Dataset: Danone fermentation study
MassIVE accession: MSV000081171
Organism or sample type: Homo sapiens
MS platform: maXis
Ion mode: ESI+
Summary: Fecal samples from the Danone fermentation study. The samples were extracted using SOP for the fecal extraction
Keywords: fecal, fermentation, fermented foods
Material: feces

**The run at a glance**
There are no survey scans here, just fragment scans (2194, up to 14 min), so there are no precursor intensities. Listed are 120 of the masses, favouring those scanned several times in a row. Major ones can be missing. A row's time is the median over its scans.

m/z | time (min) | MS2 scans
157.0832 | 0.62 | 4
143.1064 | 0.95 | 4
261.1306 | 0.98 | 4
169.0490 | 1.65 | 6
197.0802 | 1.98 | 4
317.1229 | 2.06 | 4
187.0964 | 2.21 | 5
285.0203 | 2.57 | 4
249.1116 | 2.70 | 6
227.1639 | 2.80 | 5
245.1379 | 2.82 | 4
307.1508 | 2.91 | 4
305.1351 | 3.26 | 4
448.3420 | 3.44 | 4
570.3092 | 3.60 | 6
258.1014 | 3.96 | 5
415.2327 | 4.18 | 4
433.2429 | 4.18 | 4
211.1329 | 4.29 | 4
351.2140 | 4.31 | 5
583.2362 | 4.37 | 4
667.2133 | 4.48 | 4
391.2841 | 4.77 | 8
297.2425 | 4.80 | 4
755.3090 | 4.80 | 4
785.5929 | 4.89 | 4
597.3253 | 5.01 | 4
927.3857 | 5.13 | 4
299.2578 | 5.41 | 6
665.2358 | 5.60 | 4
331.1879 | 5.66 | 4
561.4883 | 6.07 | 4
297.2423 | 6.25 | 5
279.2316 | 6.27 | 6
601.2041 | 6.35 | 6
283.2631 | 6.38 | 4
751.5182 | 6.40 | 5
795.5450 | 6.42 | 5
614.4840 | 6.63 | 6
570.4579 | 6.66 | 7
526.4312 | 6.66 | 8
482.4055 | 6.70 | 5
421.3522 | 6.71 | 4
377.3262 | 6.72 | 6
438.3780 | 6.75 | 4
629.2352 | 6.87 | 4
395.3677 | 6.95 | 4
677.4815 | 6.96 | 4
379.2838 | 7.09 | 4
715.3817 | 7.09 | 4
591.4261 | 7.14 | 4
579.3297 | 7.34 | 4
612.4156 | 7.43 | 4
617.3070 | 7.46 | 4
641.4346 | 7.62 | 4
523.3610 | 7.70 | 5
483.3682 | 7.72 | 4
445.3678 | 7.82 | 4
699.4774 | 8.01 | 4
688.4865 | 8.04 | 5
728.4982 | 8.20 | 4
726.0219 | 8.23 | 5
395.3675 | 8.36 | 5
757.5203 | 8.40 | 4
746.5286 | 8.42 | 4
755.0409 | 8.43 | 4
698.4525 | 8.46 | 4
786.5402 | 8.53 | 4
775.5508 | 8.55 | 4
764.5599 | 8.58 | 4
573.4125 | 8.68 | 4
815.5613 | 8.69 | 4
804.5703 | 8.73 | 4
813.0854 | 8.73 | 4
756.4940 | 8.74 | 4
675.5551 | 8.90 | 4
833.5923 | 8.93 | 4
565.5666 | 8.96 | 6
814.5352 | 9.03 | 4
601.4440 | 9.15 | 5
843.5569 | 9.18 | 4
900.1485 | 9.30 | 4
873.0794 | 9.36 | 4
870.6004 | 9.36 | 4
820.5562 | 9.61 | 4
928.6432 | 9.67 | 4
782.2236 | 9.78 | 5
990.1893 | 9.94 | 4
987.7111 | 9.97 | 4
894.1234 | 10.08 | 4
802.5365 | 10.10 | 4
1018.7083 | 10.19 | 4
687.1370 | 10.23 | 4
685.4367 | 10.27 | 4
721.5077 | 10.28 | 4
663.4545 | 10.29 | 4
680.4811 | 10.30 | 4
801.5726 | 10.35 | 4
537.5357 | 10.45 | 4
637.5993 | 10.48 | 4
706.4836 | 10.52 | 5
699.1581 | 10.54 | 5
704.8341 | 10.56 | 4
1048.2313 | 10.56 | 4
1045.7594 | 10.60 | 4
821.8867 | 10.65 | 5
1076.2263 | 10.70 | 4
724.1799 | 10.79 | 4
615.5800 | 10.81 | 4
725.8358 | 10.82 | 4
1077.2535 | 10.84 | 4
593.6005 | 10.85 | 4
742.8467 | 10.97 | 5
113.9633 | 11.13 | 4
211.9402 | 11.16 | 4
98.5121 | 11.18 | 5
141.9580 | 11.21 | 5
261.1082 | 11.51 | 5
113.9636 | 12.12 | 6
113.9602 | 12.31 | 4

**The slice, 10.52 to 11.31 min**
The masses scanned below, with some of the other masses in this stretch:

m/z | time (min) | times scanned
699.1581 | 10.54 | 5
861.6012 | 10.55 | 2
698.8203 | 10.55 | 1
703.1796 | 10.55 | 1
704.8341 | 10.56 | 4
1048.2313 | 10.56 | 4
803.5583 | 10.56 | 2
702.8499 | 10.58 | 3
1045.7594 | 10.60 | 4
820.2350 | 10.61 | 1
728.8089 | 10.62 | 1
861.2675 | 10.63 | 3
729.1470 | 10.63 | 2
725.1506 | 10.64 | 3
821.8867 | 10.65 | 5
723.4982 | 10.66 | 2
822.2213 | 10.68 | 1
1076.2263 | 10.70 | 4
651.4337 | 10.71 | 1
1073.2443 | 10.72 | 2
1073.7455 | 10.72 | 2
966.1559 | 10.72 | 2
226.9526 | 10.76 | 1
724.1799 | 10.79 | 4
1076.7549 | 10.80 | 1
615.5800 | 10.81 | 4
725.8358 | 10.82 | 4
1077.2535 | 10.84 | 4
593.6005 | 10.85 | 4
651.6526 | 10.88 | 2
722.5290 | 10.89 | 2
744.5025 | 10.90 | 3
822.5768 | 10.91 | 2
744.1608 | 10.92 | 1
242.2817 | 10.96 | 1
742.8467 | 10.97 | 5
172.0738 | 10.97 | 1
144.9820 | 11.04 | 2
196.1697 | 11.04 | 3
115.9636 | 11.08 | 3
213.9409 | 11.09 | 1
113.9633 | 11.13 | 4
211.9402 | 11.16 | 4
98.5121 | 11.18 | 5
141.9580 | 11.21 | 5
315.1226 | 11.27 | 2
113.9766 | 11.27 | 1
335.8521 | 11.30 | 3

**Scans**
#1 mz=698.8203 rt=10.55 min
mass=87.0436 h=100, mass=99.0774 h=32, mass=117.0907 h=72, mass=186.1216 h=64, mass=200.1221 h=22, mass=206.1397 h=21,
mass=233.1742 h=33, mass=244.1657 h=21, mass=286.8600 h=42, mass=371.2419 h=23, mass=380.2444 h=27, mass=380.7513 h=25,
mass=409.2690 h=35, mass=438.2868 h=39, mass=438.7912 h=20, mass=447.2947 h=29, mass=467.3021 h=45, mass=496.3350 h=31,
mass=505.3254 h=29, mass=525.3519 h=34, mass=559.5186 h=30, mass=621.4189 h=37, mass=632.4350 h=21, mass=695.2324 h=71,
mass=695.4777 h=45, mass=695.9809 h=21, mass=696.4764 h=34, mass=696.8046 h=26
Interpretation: Small ions: 117.0907 C6H13O2+, 87.0436 C4H7O2+. Formula: undetermined. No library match.

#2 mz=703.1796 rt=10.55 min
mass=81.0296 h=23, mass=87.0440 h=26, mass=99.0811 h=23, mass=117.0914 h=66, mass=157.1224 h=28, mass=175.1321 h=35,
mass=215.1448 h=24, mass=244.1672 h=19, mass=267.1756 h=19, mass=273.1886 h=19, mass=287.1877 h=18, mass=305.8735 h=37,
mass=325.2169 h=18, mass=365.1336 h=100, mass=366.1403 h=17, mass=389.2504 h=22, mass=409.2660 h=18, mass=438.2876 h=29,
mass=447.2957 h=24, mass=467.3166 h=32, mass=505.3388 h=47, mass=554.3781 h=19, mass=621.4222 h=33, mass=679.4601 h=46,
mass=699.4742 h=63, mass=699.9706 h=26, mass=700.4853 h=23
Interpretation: Small ions: 157.1224 C9H17O2+, 117.0914 C6H13O2+, 87.0440 C4H7O2+. Formula: undetermined. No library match.

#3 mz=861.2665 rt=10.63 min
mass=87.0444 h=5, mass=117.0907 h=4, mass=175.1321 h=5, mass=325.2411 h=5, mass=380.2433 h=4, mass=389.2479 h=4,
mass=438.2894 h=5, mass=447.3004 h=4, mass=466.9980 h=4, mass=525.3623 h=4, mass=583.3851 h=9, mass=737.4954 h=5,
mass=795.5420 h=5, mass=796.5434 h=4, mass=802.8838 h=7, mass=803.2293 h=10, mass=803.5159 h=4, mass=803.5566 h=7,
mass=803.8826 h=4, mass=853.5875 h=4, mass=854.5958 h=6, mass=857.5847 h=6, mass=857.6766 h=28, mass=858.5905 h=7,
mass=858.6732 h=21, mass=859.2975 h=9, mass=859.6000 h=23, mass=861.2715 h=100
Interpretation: Small ions: 117.0907 C6H13O2+, 87.0444 C4H7O2+. Formula: undetermined. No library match.

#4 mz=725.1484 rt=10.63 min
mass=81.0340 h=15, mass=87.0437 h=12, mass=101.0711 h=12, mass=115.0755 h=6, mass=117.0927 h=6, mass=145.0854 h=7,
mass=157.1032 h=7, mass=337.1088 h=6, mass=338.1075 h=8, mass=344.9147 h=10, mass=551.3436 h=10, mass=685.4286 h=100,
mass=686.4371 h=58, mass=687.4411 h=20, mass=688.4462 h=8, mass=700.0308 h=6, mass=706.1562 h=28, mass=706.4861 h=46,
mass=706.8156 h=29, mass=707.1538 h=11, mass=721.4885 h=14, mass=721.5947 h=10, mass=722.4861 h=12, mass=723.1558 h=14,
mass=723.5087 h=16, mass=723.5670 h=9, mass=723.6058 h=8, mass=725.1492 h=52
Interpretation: Small ions: 115.0755 C6H11O2+, 101.0711 C4H9N2O+, 87.0437 C4H7O2+, 81.0340 C5H5O+. Formula: undetermined. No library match.

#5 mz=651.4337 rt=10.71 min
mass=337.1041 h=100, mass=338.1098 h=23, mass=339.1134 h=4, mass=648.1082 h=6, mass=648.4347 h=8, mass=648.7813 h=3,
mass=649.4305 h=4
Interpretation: Ion formula probably C37H60N2NaO6+. Another ion of the same compound would help confirm this. Estimated probability 0.71.
Assigned peaks:
337.1041: C18H18NaO5+

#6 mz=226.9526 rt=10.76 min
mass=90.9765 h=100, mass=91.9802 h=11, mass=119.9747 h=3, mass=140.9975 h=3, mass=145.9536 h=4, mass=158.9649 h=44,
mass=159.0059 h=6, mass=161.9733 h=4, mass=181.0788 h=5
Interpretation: Likely salt cluster ion. Estimated probability 0.80.

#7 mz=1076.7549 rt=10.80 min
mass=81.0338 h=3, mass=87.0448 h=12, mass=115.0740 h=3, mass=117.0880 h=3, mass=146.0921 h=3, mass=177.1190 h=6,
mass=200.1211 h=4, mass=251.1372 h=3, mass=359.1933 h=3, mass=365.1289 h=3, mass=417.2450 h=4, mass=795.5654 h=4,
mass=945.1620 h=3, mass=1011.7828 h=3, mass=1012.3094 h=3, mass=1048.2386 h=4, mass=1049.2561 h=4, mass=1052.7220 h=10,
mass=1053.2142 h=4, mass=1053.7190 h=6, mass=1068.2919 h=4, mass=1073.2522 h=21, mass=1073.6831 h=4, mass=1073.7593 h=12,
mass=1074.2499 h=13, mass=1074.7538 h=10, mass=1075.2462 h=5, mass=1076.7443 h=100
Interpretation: Small ions: 146.0921 C5H12N3O2+, 81.0338 C5H5O+. Formula: undetermined. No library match.

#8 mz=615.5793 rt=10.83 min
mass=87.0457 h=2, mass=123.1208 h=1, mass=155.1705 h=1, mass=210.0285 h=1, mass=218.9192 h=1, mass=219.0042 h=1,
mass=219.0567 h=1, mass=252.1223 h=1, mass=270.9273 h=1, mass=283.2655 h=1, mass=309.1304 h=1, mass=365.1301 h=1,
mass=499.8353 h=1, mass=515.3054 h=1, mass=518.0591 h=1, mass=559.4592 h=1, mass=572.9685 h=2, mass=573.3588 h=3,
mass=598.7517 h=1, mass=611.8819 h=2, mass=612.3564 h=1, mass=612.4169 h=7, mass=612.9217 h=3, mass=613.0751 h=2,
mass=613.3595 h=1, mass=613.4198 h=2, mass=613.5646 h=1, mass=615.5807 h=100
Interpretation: Ion formula probably C38H76N2NaO2+. Another ion of the same compound would help confirm this.

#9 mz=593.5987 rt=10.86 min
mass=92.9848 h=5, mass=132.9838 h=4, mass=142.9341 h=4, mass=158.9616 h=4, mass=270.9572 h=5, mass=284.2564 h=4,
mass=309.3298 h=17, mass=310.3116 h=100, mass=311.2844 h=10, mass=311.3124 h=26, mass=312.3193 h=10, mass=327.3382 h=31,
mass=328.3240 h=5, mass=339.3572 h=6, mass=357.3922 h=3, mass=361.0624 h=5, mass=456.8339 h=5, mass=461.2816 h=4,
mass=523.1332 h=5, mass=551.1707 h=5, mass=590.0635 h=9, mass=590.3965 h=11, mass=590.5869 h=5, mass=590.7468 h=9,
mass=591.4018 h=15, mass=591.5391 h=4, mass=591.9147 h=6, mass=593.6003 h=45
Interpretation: Ion C38H77N2O2+, likely [M+H]+ of C38H76N2O2; structure open.

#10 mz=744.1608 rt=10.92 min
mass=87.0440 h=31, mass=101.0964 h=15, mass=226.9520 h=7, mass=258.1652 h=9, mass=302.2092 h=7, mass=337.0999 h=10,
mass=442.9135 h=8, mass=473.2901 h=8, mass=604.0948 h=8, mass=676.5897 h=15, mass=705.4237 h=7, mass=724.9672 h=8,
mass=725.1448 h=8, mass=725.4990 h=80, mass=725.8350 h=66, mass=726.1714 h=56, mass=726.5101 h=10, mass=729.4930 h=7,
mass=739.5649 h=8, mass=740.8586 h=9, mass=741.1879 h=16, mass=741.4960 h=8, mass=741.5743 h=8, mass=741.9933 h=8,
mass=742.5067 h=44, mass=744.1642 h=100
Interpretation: Small ions: 101.0964 C6H13O+, 87.0440 C4H7O2+. Formula: undetermined. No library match.

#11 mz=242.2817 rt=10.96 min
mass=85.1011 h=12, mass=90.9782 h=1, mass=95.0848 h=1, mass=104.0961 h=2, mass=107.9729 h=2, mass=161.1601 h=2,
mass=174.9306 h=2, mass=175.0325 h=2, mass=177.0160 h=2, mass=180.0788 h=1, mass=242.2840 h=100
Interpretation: Formula: undetermined. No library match.

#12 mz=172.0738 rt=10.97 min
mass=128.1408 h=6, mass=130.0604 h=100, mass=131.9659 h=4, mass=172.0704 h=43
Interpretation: Ion formula probably C9H11NNaO+. This scan alone may not settle the call. Much of the strong signal is not assigned to this ion.

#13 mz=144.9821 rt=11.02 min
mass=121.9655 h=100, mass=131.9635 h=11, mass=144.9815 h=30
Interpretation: Likely inorganic or metal-containing ion. Estimated probability 0.80.

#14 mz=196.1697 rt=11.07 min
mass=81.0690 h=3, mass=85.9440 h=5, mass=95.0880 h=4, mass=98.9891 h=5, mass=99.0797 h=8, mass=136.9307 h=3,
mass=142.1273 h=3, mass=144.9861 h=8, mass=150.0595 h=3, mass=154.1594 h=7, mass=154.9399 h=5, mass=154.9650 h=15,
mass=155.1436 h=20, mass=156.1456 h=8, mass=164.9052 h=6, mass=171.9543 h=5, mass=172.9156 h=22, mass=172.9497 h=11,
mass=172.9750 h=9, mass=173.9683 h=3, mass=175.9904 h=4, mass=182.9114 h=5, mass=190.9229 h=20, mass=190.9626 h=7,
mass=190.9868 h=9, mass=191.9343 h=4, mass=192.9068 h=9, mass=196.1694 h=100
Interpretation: Ion formula probably C12H22NO+.

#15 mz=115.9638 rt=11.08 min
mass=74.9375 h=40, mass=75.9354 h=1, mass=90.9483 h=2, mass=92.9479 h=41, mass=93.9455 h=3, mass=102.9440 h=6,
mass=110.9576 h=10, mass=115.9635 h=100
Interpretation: Likely inorganic or metal-containing ion. Estimated probability 0.80.

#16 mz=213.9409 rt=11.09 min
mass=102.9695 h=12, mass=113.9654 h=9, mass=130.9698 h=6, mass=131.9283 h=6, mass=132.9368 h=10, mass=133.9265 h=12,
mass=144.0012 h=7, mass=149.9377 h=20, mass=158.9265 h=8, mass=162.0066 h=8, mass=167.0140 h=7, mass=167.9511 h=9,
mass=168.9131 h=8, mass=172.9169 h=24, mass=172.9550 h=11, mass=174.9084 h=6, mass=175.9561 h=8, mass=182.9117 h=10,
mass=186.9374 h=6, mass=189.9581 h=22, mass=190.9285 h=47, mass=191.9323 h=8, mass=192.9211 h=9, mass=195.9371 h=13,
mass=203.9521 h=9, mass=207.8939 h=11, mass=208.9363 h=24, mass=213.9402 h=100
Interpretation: Likely inorganic or metal-containing ion. Estimated probability 0.65.

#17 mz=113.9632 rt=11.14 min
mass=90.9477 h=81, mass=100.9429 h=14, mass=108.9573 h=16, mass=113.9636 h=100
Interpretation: Likely inorganic or metal-containing ion. Estimated probability 0.80.

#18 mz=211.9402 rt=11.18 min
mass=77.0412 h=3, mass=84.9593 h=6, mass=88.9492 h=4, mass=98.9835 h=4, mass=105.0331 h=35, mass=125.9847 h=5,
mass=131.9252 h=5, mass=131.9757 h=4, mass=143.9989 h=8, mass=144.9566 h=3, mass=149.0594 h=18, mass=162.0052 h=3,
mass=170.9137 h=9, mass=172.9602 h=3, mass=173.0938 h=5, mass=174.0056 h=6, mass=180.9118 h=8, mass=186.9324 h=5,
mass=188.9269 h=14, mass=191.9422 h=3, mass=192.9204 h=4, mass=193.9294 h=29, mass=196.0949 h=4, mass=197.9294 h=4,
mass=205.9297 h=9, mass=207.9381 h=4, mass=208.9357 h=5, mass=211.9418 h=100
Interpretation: Likely inorganic or metal-containing ion. Estimated probability 0.65.

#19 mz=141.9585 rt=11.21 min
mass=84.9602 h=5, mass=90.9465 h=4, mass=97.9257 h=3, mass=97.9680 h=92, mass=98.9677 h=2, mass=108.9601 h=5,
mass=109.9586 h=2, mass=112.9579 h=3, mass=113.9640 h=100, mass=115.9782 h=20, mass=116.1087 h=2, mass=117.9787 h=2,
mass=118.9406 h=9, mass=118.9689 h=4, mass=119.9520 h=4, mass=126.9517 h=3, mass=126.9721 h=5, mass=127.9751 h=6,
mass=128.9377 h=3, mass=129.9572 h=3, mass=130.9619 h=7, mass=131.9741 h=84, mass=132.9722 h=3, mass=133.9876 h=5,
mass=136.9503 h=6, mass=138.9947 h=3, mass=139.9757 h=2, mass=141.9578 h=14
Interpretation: Likely inorganic or metal-containing ion. Estimated probability 0.80.

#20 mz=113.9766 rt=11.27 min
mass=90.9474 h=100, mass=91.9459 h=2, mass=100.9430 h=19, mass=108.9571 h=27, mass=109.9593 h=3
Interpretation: Likely inorganic or metal-containing ion. Estimated probability 0.65.

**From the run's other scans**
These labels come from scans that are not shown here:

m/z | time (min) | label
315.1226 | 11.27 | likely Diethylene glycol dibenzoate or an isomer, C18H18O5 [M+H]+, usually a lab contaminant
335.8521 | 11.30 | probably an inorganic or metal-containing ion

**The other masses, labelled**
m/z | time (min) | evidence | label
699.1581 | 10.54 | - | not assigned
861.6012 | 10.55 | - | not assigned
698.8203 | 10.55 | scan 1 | not assigned
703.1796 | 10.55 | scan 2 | not assigned
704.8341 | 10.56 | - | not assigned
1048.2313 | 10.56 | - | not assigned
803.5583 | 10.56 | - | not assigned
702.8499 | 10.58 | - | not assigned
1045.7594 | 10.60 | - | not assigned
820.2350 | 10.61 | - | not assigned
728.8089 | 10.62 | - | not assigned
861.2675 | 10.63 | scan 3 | not assigned
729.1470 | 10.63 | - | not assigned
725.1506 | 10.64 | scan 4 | not assigned
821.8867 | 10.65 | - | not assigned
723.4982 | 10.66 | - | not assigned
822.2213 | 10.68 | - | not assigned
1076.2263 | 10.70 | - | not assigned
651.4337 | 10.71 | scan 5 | tentatively C37H60N2NaO6+
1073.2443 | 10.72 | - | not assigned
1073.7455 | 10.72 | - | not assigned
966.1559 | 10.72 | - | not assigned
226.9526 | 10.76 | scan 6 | probably a salt cluster ion
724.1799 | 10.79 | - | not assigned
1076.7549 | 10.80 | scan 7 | not assigned
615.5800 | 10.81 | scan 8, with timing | probably [M+Na]+ of the molecule that gives 593.6005 (C38H76N2O2)
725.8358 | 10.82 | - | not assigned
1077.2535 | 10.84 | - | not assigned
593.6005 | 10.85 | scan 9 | probably C38H76N2O2 [M+H]+
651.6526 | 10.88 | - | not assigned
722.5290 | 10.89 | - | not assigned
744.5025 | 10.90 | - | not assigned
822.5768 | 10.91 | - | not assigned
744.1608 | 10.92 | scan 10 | not assigned
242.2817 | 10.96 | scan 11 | not assigned
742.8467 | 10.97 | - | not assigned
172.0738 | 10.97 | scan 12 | tentatively C9H11NNaO+ (the spectrum may be mixed)
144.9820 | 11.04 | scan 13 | probably an inorganic or metal-containing ion
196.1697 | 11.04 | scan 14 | tentatively C12H22NO+
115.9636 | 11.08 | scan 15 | probably an inorganic or metal-containing ion
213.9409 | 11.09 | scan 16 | probably an inorganic or metal-containing ion
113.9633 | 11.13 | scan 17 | probably an inorganic or metal-containing ion
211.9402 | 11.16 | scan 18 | probably an inorganic or metal-containing ion
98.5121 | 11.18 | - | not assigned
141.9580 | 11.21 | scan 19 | probably an inorganic or metal-containing ion
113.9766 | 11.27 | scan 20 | probably an inorganic or metal-containing ion

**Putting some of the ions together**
- At 10.85 min, 2 masses probably come from one molecule, C38H76N2O2: 593.6005 [M+H]+ and 615.5800 [M+Na]+.